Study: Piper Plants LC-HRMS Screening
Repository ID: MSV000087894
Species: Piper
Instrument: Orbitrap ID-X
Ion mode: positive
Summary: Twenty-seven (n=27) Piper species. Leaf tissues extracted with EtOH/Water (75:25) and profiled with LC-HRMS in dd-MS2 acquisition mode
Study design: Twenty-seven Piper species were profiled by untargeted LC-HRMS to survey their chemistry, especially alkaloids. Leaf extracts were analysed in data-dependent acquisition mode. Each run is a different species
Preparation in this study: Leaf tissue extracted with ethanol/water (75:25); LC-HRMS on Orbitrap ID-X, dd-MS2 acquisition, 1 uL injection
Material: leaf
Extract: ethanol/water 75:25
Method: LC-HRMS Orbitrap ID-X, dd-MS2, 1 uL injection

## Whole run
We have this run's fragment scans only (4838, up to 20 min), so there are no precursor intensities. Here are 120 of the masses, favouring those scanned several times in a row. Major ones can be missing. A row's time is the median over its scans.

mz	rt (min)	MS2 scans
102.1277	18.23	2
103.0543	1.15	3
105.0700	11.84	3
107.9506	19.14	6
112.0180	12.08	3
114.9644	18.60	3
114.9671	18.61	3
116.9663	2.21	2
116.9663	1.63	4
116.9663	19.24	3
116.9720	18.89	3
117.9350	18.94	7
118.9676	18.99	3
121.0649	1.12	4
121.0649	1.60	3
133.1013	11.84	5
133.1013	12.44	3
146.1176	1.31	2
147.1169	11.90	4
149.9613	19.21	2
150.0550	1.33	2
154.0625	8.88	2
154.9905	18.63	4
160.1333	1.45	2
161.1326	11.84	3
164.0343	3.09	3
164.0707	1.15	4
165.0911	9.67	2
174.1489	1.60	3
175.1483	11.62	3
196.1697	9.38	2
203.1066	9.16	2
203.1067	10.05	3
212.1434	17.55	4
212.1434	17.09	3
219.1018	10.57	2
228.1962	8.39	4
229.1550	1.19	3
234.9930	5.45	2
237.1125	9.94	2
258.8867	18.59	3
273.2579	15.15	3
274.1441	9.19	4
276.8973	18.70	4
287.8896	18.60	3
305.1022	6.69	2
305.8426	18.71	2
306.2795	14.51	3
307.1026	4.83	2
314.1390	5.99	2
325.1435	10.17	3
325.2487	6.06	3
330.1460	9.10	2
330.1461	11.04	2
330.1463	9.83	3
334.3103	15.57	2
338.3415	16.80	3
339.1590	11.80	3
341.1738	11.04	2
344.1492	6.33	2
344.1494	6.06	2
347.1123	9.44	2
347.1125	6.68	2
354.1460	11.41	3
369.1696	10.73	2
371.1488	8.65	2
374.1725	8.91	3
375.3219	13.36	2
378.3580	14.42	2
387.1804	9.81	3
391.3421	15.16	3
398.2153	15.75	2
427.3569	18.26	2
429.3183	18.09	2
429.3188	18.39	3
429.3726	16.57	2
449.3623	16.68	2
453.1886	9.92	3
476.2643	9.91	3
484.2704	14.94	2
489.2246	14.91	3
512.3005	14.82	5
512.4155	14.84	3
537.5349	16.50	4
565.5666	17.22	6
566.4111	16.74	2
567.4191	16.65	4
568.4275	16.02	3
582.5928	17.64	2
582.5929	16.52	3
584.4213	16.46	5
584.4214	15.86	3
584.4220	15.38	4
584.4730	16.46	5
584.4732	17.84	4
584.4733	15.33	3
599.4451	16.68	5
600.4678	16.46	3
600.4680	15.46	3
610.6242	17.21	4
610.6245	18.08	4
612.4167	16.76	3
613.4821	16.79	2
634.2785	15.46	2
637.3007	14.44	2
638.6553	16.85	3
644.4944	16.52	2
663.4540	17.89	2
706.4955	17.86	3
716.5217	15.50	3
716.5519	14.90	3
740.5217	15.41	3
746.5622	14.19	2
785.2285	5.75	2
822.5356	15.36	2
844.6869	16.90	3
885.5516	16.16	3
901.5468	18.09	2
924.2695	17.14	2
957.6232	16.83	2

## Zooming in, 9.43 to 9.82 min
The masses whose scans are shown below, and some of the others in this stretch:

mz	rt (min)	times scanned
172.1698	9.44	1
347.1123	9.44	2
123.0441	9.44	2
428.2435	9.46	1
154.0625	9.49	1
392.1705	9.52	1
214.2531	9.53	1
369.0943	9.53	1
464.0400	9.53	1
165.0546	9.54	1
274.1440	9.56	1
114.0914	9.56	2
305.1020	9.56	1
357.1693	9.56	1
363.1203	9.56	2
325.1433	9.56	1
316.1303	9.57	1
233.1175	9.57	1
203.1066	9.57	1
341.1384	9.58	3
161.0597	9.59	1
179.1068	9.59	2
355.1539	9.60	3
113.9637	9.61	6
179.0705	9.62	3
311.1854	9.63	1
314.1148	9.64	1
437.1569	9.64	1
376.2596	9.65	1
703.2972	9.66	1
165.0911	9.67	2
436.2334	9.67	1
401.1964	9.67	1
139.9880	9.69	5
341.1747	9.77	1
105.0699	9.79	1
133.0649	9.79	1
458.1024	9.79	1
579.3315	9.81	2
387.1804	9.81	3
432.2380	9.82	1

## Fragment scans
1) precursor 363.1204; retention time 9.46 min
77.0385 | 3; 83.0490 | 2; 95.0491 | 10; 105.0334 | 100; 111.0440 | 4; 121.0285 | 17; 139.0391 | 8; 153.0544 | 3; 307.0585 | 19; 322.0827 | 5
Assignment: Composition C20H20NaO5+; not identified further. Another ion of the same compound would help confirm this. (p = 0.98).
Peak assignments: 139.0391: C7H7O3+ | 121.0285: C7H5O2+ | 105.0334: C7H5O+ | 95.0491: C6H7O+

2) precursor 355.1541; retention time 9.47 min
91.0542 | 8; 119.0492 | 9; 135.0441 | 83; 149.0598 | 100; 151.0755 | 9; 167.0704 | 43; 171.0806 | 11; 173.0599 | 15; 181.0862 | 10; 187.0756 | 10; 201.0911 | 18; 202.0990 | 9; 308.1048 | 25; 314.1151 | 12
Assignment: Composition C21H23O5+; not identified further. (p = 1.00).
Peak assignments: 314.1151: C18H18O5+• | 308.1048: C19H16O4+• | 201.0911: C13H13O2+ | 187.0756: C12H11O2+ | 181.0862: C10H13O3+ | 173.0599: C11H9O2+ | 171.0806: C12H11O+ | 167.0704: C9H11O3+ | 151.0755: C9H11O2+ | 149.0598: C9H9O2+ | 135.0441: C8H7O2+ | 119.0492: C8H7O+ | 91.0542: C7H7+

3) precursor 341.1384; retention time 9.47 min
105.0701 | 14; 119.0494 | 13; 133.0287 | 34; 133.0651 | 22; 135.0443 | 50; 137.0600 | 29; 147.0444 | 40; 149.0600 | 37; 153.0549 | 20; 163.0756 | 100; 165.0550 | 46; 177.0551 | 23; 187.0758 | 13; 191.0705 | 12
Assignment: Composition C20H21O5+; not identified further. (p = 1.00).
Peak assignments: 191.0705: C11H11O3+ | 187.0758: C12H11O2+ | 177.0551: C10H9O3+ | 165.0550: C9H9O3+ | 163.0756: C10H11O2+ | 153.0549: C8H9O3+ | 149.0600: C9H9O2+ | 147.0444: C9H7O2+ | 137.0600: C8H9O2+ | 135.0443: C8H7O2+ | 133.0651: C9H9O+ | 133.0287: C8H5O2+ | 119.0494: C8H7O+ | 105.0701: C8H9+
Possible structures for C20H20O5 [M+H]+ (probability): Futoenone, COC1=CC23CC(CC(c4ccc5c(c4)OCO5)C2C)OC3=CC1=O (5%) | Burchellin, C=CCC12C=C(OC)C(=O)C=C1OC(c1ccc3c(c1)OCO3)C2C (4%) | C=CCC12C(=O)C=C(OC)C(=O)C1C(c1ccc3c(c1)OCO3)C2C (3%) | none of these (88%)

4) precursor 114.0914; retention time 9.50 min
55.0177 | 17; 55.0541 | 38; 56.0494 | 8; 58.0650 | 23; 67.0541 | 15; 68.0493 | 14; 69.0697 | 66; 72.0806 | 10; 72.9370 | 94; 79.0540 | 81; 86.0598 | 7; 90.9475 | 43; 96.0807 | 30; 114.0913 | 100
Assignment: Likely formula C6H11NO ([M+H]+, ion C6H12NO+). (p = 0.79).
Peak assignments: 114.0913: C6H12NO+ precursor | 96.0807: C6H10N+ (loss of H2O) | 86.0598: C4H8NO+ (loss of C2H4) | 79.0540: C6H7+ (loss of H2O + NH3) | 72.0806: C4H10N+ (loss of C2H2O) | 69.0697: C5H9+ (loss of CH3NO) | 68.0493: C4H6N+ (loss of C2H6O) | 67.0541: C5H7+ (loss of CH5NO) | 58.0650: C3H8N+ (loss of C3H4O) | 56.0494: C3H6N+ (loss of C3H6O) | 55.0541: C4H7+ (loss of C2H5NO) | 55.0177: C3H3O+ (loss of C3H9N)
Possible structures (probability): Caprolactam, OC1=NCCCCC1 as [M+H]+ (12%) | Aminocaproic acid, NCCCCCC(=O)O as [M+H-H2O]+ (4%) | Leucine, CC(C)CC(N)C(=O)O as [M+H-H2O]+ (4%) | 3-iminohexan-2-one, CCCC(=N)C(C)=O as [M+H]+ (3%) | none of these (77%)

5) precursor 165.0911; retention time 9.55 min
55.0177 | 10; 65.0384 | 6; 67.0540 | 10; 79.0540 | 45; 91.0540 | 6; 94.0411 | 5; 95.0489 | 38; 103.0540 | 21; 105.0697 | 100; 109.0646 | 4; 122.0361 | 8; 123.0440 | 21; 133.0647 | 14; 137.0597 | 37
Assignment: Composition C10H13O2+; not identified further. (p = 1.00). Class: Phenols. May be an in-source fragment.
Peak assignments: 137.0597: C8H9O2+ (loss of C2H4) | 133.0647: C9H9O+ (loss of CH4O) | 123.0440: C7H7O2+ (loss of C3H6) | 105.0697: C8H9+ (loss of C2H4O2) | 103.0540: C8H7+ (loss of C2H6O2) | 95.0489: C6H7O+ (loss of C4H6O) | 91.0540: C7H7+ (loss of C3H6O2) | 79.0540: C6H7+ (loss of C4H6O2) | 67.0540: C5H7+ (loss of C5H6O2) | 65.0384: C5H5+ | 55.0177: C3H3O+

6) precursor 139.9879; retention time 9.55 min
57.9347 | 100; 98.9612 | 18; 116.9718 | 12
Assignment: Reads as inorganic or metal-containing ion. (p = 0.80)

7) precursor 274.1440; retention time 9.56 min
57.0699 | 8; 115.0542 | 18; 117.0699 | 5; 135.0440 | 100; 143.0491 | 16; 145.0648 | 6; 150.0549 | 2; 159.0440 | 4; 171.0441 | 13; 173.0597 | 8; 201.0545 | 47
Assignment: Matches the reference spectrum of Piperlonguminine. Formula C16H19NO3, ion [M+H]+, structure CC(C)CNC(=O)C=CC=Cc1ccc2c(c1)OCO2. Belongs to Benzodioxoles.
Peak assignments: 201.0545: C12H9O3+ (loss of C4H11N) | 173.0597: C11H9O2+ | 171.0441: C11H7O2+ | 159.0440: C10H7O2+ | 150.0549: C8H8NO2+ | 145.0648: C10H9O+ | 143.0491: C10H7O+ | 135.0440: C8H7O2+ | 117.0699: C9H9+ | 115.0542: C9H7+ | 57.0699: C4H9+

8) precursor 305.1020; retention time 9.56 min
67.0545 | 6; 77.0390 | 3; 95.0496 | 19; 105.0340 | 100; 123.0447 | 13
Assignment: Composition C16H17O6+; not identified further. (p = 0.99). Class: Benzene and substituted derivatives.
Peak assignments: 123.0447: C7H7O2+ | 105.0340: C7H5O+ | 95.0496: C6H7O+ | 67.0545: C5H7+
Possible structures (probability): cleistodiendiol, CC(=O)OC1C=CC(O)C(O)C1=COC(=O)c1ccccc1 as [M+H]+ (8%) | CC(=O)OC1C=CC(O)C(O)C1(O)COC(=O)c1ccccc1 as [M+H-H2O]+ (3%) | CC(=O)OC1C=CC(O)C(O)(COC(=O)c2ccccc2)C1O as [M+H-H2O]+ (3%) | none of these (86%)

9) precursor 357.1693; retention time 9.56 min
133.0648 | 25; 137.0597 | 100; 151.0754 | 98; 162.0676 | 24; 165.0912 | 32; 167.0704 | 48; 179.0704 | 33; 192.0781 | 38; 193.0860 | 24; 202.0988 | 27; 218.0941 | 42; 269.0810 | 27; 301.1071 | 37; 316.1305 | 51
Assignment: Composition C21H25O5+; not identified further. (p = 1.00).
Peak assignments: 316.1305: C18H20O5+• | 301.1071: C17H17O5+ (loss of C4H8) | 269.0810: C16H13O4+ (loss of C5H12O) | 218.0941: C13H14O3+• | 202.0988: C13H14O2+• | 193.0860: C11H13O3+ | 192.0781: C11H12O3+• | 179.0704: C10H11O3+ | 167.0704: C9H11O3+ | 165.0912: C10H13O2+ | 162.0676: C10H10O2+• | 151.0754: C9H11O2+ | 137.0597: C8H9O2+ | 133.0648: C9H9O+

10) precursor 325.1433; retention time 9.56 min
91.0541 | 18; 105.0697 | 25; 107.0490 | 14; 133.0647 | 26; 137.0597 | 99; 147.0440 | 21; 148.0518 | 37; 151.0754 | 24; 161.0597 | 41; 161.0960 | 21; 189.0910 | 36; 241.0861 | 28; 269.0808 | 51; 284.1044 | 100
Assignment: Composition C20H21O4+; not identified further. (p = 1.00).
Peak assignments: 284.1044: C17H16O4+• | 269.0808: C16H13O4+ (loss of C4H8) | 241.0861: C15H13O3+ (loss of C5H8O) | 189.0910: C12H13O2+ | 161.0960: C11H13O+ | 161.0597: C10H9O2+ | 151.0754: C9H11O2+ | 148.0518: C9H8O2+• | 147.0440: C9H7O2+ | 137.0597: C8H9O2+ | 133.0647: C9H9O+ | 107.0490: C7H7O+ | 105.0697: C8H9+ | 91.0541: C7H7+

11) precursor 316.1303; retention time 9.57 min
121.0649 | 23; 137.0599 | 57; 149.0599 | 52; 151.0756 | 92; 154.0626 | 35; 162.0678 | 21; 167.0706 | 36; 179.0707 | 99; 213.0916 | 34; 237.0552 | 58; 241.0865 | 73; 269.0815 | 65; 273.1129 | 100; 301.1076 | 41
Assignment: Reads as calcium adduct ion (CaC12H24N2O5+). (p = 0.59)

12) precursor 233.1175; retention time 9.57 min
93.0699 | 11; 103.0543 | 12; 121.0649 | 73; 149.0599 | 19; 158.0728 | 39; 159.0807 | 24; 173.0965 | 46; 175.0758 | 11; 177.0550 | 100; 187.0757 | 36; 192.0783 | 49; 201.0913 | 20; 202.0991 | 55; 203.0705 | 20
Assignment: Composition C14H17O3+; not identified further. (p = 1.00).
Peak assignments: 203.0705: C12H11O3+ (loss of C2H6) | 202.0991: C13H14O2+• | 201.0913: C13H13O2+ (loss of CH4O) | 192.0783: C11H12O3+• | 187.0757: C12H11O2+ (loss of C2H6O) | 177.0550: C10H9O3+ (loss of C4H8) | 175.0758: C11H11O2+ (loss of C3H6O) | 173.0965: C12H13O+ (loss of C2H4O2) | 159.0807: C11H11O+ (loss of C3H6O2) | 158.0728: C11H10O+• | 149.0599: C9H9O2+ (loss of C5H8O) | 121.0649: C8H9O+ | 103.0543: C8H7+ | 93.0699: C7H9+

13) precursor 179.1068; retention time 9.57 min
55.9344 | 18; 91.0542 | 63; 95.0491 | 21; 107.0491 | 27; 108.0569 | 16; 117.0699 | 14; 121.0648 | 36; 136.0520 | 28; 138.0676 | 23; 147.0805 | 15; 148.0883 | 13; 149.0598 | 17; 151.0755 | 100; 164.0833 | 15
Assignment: Likely formula C11H14O2 ([M+H]+, ion C11H15O2+). (p = 0.74).
Peak assignments: 164.0833: C10H12O2+• | 151.0755: C9H11O2+ (loss of C2H4) | 149.0598: C9H9O2+ (loss of C2H6) | 148.0883: C10H12O+• | 147.0805: C10H11O+ (loss of CH4O) | 138.0676: C8H10O2+• | 136.0520: C8H8O2+• | 121.0648: C8H9O+ (loss of C3H6O) | 117.0699: C9H9+ (loss of C2H6O2) | 108.0569: C7H8O+• | 107.0491: C7H7O+ (loss of C4H8O) | 95.0491: C6H7O+ (loss of C5H8O) | 91.0542: C7H7+ (loss of C4H8O2)
Possible structures for C11H14O2 [M+H]+ (probability): Methyl isoeugenol, CC=Cc1ccc(OC)c(OC)c1 (28%) | none of these (72%)

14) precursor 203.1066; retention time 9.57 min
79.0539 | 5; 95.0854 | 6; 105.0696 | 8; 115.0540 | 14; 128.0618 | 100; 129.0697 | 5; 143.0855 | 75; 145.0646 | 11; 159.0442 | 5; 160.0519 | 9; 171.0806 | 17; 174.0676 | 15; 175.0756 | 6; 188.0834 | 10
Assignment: Composition C13H15O2+; not identified further. May be an in-source fragment. (p = 0.99).
Peak assignments: 175.0756: C11H11O2+ (loss of C2H4) | 174.0676: C11H10O2+• | 171.0806: C12H11O+ (loss of CH4O) | 159.0442: C10H7O2+ (loss of C3H8) | 145.0646: C10H9O+ (loss of C3H6O) | 143.0855: C11H11+ (loss of C2H4O2) | 129.0697: C10H9+ (loss of C3H6O2) | 128.0618: C10H8+• | 115.0540: C9H7+ (loss of C4H8O2) | 105.0696: C8H9+ (loss of C5H6O2) | 95.0854: C7H11+ | 79.0539: C6H7+

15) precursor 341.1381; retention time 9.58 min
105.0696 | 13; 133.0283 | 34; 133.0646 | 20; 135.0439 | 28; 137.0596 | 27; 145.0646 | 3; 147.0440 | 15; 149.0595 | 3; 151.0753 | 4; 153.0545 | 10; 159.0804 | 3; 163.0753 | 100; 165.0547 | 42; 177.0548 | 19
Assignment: Composition C20H21O5+; not identified further. (p = 1.00).
Peak assignments: 177.0548: C10H9O3+ | 165.0547: C9H9O3+ | 163.0753: C10H11O2+ | 153.0545: C8H9O3+ | 151.0753: C9H11O2+ | 147.0440: C9H7O2+ | 137.0596: C8H9O2+ | 135.0439: C8H7O2+ | 133.0646: C9H9O+ | 133.0283: C8H5O2+ | 105.0696: C8H9+
Possible structures for C20H20O5 [M+H]+ (probability): Futoenone, COC1=CC23CC(CC(c4ccc5c(c4)OCO5)C2C)OC3=CC1=O (6%) | Burchellin, C=CCC12C=C(OC)C(=O)C=C1OC(c1ccc3c(c1)OCO3)C2C (4%) | C=CCC12C(=O)C=C(OC)C(=O)C1C(c1ccc3c(c1)OCO3)C2C (3%) | none of these (87%)

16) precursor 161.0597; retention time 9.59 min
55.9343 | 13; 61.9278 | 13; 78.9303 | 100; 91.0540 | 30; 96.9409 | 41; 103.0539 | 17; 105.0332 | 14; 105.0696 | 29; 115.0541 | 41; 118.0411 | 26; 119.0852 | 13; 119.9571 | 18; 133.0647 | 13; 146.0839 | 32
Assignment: Composition C10H9O2+; not identified further. Much of the strong signal is not assigned to this ion.

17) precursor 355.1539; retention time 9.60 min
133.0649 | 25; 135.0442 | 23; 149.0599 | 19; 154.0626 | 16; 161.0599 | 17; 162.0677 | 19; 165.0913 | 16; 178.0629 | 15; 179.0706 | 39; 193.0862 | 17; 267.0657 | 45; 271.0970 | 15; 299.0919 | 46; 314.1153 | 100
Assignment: Likely formula C21H22O5 ([M+H]+, ion C21H23O5+). (p = 0.76).
Peak assignments: 314.1153: C18H18O5+• | 299.0919: C17H15O5+ (loss of C4H8) | 271.0970: C16H15O4+ (loss of C5H8O) | 267.0657: C16H11O4+ (loss of C5H12O) | 193.0862: C11H13O3+ | 179.0706: C10H11O3+ | 178.0629: C10H10O3+• | 165.0913: C10H13O2+ | 162.0677: C10H10O2+• | 161.0599: C10H9O2+ | 154.0626: C8H10O3+• | 149.0599: C9H9O2+ | 135.0442: C8H7O2+ | 133.0649: C9H9O+

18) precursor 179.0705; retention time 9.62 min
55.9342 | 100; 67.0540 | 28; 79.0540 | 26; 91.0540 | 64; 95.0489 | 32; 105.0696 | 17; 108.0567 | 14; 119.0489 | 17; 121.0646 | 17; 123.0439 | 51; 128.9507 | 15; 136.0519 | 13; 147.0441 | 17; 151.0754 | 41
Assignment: Composition C10H11O3+; not identified further. (p = 1.00).
Peak assignments: 151.0754: C9H11O2+ (loss of CO) | 147.0441: C9H7O2+ (loss of CH4O) | 136.0519: C8H8O2+• | 123.0439: C7H7O2+ (loss of C3H4O) | 121.0646: C8H9O+ (loss of C2H2O2) | 119.0489: C8H7O+ (loss of C2H4O2) | 108.0567: C7H8O+• | 105.0696: C8H9+ (loss of C2H2O3) | 95.0489: C6H7O+ (loss of C4H4O2) | 91.0540: C7H7+ (loss of C3H4O3) | 79.0540: C6H7+ | 67.0540: C5H7+

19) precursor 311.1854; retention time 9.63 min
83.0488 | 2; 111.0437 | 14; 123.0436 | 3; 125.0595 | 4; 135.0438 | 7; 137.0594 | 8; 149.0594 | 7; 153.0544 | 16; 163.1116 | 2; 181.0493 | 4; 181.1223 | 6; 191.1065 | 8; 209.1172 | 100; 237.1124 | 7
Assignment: Likely formula C17H26O5 ([M+H]+, ion C17H27O5+). (p = 0.88).
Peak assignments: 237.1124: C13H17O4+ (loss of C4H10O) | 209.1172: C12H17O3+ | 191.1065: C12H15O2+ | 181.1223: C11H17O2+ | 181.0493: C9H9O4+ | 153.0544: C8H9O3+ | 149.0594: C9H9O2+ | 137.0594: C8H9O2+ | 135.0438: C8H7O2+ | 111.0437: C6H7O2+

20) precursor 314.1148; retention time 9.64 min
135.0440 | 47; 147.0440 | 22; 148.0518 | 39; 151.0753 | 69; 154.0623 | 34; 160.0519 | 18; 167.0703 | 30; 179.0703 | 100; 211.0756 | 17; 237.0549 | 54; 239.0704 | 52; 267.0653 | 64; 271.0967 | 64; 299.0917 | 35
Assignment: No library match. Ranked ion formulas (unconfirmed): C14H21NO5P+, score 0.60. Top candidate: [M+H]+ of C14H20NO5P. Under C14H21NO5P+: assigned ions: 211.0756 C14H11O2+, 154.0623 C4H13NO3P+, 151.0753 C9H11O2+, 147.0440 C9H7O2+, 135.0440 C8H7O2+.

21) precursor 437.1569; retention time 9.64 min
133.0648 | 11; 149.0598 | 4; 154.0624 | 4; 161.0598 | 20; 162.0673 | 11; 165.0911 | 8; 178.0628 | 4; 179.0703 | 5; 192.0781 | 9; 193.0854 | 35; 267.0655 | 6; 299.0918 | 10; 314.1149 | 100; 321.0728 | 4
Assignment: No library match. No confident formula. By mass alone: 165.0911 C10H13O2+.

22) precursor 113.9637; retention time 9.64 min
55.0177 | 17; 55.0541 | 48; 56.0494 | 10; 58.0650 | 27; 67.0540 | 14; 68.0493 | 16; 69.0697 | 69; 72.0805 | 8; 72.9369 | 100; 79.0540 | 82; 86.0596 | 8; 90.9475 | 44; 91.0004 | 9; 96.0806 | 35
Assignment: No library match. No confident formula.

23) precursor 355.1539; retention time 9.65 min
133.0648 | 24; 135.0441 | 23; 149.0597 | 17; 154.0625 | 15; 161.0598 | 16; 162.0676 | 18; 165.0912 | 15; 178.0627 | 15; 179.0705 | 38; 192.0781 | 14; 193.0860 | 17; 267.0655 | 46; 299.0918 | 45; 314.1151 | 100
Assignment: Likely formula C21H22O5 ([M+H]+, ion C21H23O5+). (p = 0.76).
Peak assignments: 314.1151: C18H18O5+• | 299.0918: C17H15O5+ (loss of C4H8) | 267.0655: C16H11O4+ (loss of C5H12O) | 193.0860: C11H13O3+ | 192.0781: C11H12O3+• | 179.0705: C10H11O3+ | 178.0627: C10H10O3+• | 165.0912: C10H13O2+ | 162.0676: C10H10O2+• | 161.0598: C10H9O2+ | 154.0625: C8H10O3+• | 149.0597: C9H9O2+ | 135.0441: C8H7O2+ | 133.0648: C9H9O+

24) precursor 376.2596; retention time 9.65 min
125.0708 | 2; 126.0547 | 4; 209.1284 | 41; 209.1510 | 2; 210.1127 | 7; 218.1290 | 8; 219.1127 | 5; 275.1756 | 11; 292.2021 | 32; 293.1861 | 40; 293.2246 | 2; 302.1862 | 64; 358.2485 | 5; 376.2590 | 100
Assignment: Tentatively CC(C)(C)C(=O)Nc1cc(NC(=O)C(C)(C)C)cc(NC(=O)C(C)(C)C)c1 (C21H33N3O3, [M+H]+). (p = 0.69). Class: Benzene and substituted derivatives.
Peak assignments: 376.2590: C21H34N3O3+ precursor | 358.2485: C21H32N3O2+ (loss of H2O) | 302.1862: C17H24N3O2+ (loss of C4H10O) | 293.1861: C16H25N2O3+ (loss of C5H9N) | 292.2021: C16H26N3O2+ (loss of C5H8O) | 275.1756: C16H23N2O2+ | 219.1127: C12H15N2O2+ | 218.1290: C12H16N3O+ | 210.1127: C11H16NO3+ | 209.1284: C11H17N2O2+ | 126.0547: C6H8NO2+
Possible structures for C21H33N3O3 [M+H]+ (probability): CC(C)(C)C(=O)Nc1cc(NC(=O)C(C)(C)C)cc(NC(=O)C(C)(C)C)c1 (69%) | none of these (31%)

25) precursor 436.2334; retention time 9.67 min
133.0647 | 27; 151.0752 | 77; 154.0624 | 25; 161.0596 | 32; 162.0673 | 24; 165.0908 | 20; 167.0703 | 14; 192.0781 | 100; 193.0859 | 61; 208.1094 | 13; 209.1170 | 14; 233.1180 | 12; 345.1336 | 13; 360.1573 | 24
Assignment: Tentatively C=CCc1cc(OC)c(OC(C)C(O)c2cc(OC)c(OC)c(OC)c2)c(OC)c1 or a related isomer (C23H30O7, [M+NH4]+). (p = 0.51).
Peak assignments: 360.1573: C20H24O6+• | 209.1170: C12H17O3+ | 208.1094: C12H16O3+• | 193.0859: C11H13O3+ | 192.0781: C11H12O3+• | 167.0703: C9H11O3+ | 165.0908: C10H13O2+ | 162.0673: C10H10O2+• | 161.0596: C10H9O2+ | 154.0624: C8H10O3+• | 151.0752: C9H11O2+ | 133.0647: C9H9O+

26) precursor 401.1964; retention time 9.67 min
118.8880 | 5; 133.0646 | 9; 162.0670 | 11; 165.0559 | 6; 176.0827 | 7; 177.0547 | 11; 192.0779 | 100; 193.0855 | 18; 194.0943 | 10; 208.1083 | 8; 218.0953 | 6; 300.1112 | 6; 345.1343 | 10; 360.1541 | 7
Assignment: Tentative composition C23H29O6+. A better scan would help confirm this. (p = 0.87).
Peak assignments: 194.0943: C11H14O3+• | 193.0855: C11H13O3+ | 192.0779: C11H12O3+• | 177.0547: C10H9O3+ | 162.0670: C10H10O2+• | 133.0646: C9H9O+

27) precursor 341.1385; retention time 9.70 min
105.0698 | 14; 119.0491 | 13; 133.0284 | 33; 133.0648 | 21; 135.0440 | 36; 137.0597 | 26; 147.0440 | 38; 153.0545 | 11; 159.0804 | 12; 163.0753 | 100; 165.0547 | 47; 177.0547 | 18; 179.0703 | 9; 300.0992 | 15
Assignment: Composition C20H21O5+; not identified further. (p = 1.00).
Peak assignments: 300.0992: C17H16O5+• | 179.0703: C10H11O3+ | 177.0547: C10H9O3+ | 165.0547: C9H9O3+ | 163.0753: C10H11O2+ | 159.0804: C11H11O+ | 153.0545: C8H9O3+ | 147.0440: C9H7O2+ | 137.0597: C8H9O2+ | 135.0440: C8H7O2+ | 133.0648: C9H9O+ | 133.0284: C8H5O2+ | 119.0491: C8H7O+ | 105.0698: C8H9+

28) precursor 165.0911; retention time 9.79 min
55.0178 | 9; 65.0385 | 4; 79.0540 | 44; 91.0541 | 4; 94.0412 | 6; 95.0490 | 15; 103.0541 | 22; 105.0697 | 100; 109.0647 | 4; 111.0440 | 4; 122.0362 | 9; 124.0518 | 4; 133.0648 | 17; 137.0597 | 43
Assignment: Composition C10H13O2+; not identified further. (p = 1.00). Class: Phenols.
Peak assignments: 137.0597: C8H9O2+ (loss of C2H4) | 133.0648: C9H9O+ (loss of CH4O) | 109.0647: C7H9O+ (loss of C3H4O) | 105.0697: C8H9+ (loss of C2H4O2) | 103.0541: C8H7+ (loss of C2H6O2) | 95.0490: C6H7O+ (loss of C4H6O) | 91.0541: C7H7+ (loss of C3H6O2) | 79.0540: C6H7+ (loss of C4H6O2) | 65.0385: C5H5+ | 55.0178: C3H3O+

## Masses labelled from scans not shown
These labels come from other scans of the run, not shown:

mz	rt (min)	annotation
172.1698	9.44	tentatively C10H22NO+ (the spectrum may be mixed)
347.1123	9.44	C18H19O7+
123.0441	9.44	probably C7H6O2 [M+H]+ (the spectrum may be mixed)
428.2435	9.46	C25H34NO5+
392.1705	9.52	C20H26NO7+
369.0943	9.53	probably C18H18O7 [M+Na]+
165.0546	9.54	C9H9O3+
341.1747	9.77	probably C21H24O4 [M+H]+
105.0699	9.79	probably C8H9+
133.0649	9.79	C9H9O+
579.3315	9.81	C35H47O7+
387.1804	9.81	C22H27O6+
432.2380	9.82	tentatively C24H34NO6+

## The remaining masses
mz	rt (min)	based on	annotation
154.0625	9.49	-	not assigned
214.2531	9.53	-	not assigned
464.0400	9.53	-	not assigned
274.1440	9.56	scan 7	putatively Piperlonguminine, C16H19NO3 [M+H]+
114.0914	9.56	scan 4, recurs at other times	probably C6H11NO [M+H]+ (perhaps background, or a peak's tail)
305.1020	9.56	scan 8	C16H17O6+
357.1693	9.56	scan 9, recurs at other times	C21H25O5+ (perhaps background, or a peak's tail)
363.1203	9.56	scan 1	probably C20H20NaO5+
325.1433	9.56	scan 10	C20H21O4+
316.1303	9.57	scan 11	probably a calcium adduct ion
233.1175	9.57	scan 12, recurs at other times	C14H17O3+ (perhaps background, or a peak's tail)
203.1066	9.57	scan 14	C13H15O2+
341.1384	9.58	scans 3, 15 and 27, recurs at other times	C20H21O5+ (perhaps background, or a peak's tail)
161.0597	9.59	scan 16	probably C10H9O2+ (the spectrum may be mixed)
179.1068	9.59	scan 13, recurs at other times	probably C11H14O2 [M+H]+ (perhaps background, or a peak's tail)
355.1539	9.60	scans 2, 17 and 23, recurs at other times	probably C21H22O5 [M+H]+ (perhaps background, or a peak's tail)
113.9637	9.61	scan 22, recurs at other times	not assigned (perhaps background, or a peak's tail)
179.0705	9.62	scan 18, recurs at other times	C10H11O3+ (perhaps background, or a peak's tail)
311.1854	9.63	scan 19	probably C17H26O5 [M+H]+
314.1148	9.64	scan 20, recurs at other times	not assigned (perhaps background, or a peak's tail)
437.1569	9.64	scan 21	not assigned
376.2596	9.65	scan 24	tentatively CC(C)(C)C(=O)Nc1cc(NC(=O)C(C)(C)C)cc(NC(=O)C(C)(C)C)c1, C21H33N3O3 [M+H]+, usually a lab contaminant
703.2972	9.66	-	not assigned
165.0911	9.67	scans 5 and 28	C10H13O2+
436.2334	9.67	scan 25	tentatively C=CCc1cc(OC)c(OC(C)C(O)c2cc(OC)c(OC)c(OC)c2)c(OC)c1 or an isomer, C23H30O7 [M+NH4]+
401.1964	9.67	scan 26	tentatively C23H29O6+
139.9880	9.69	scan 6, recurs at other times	probably an inorganic or metal-containing ion (perhaps background, or a peak's tail)
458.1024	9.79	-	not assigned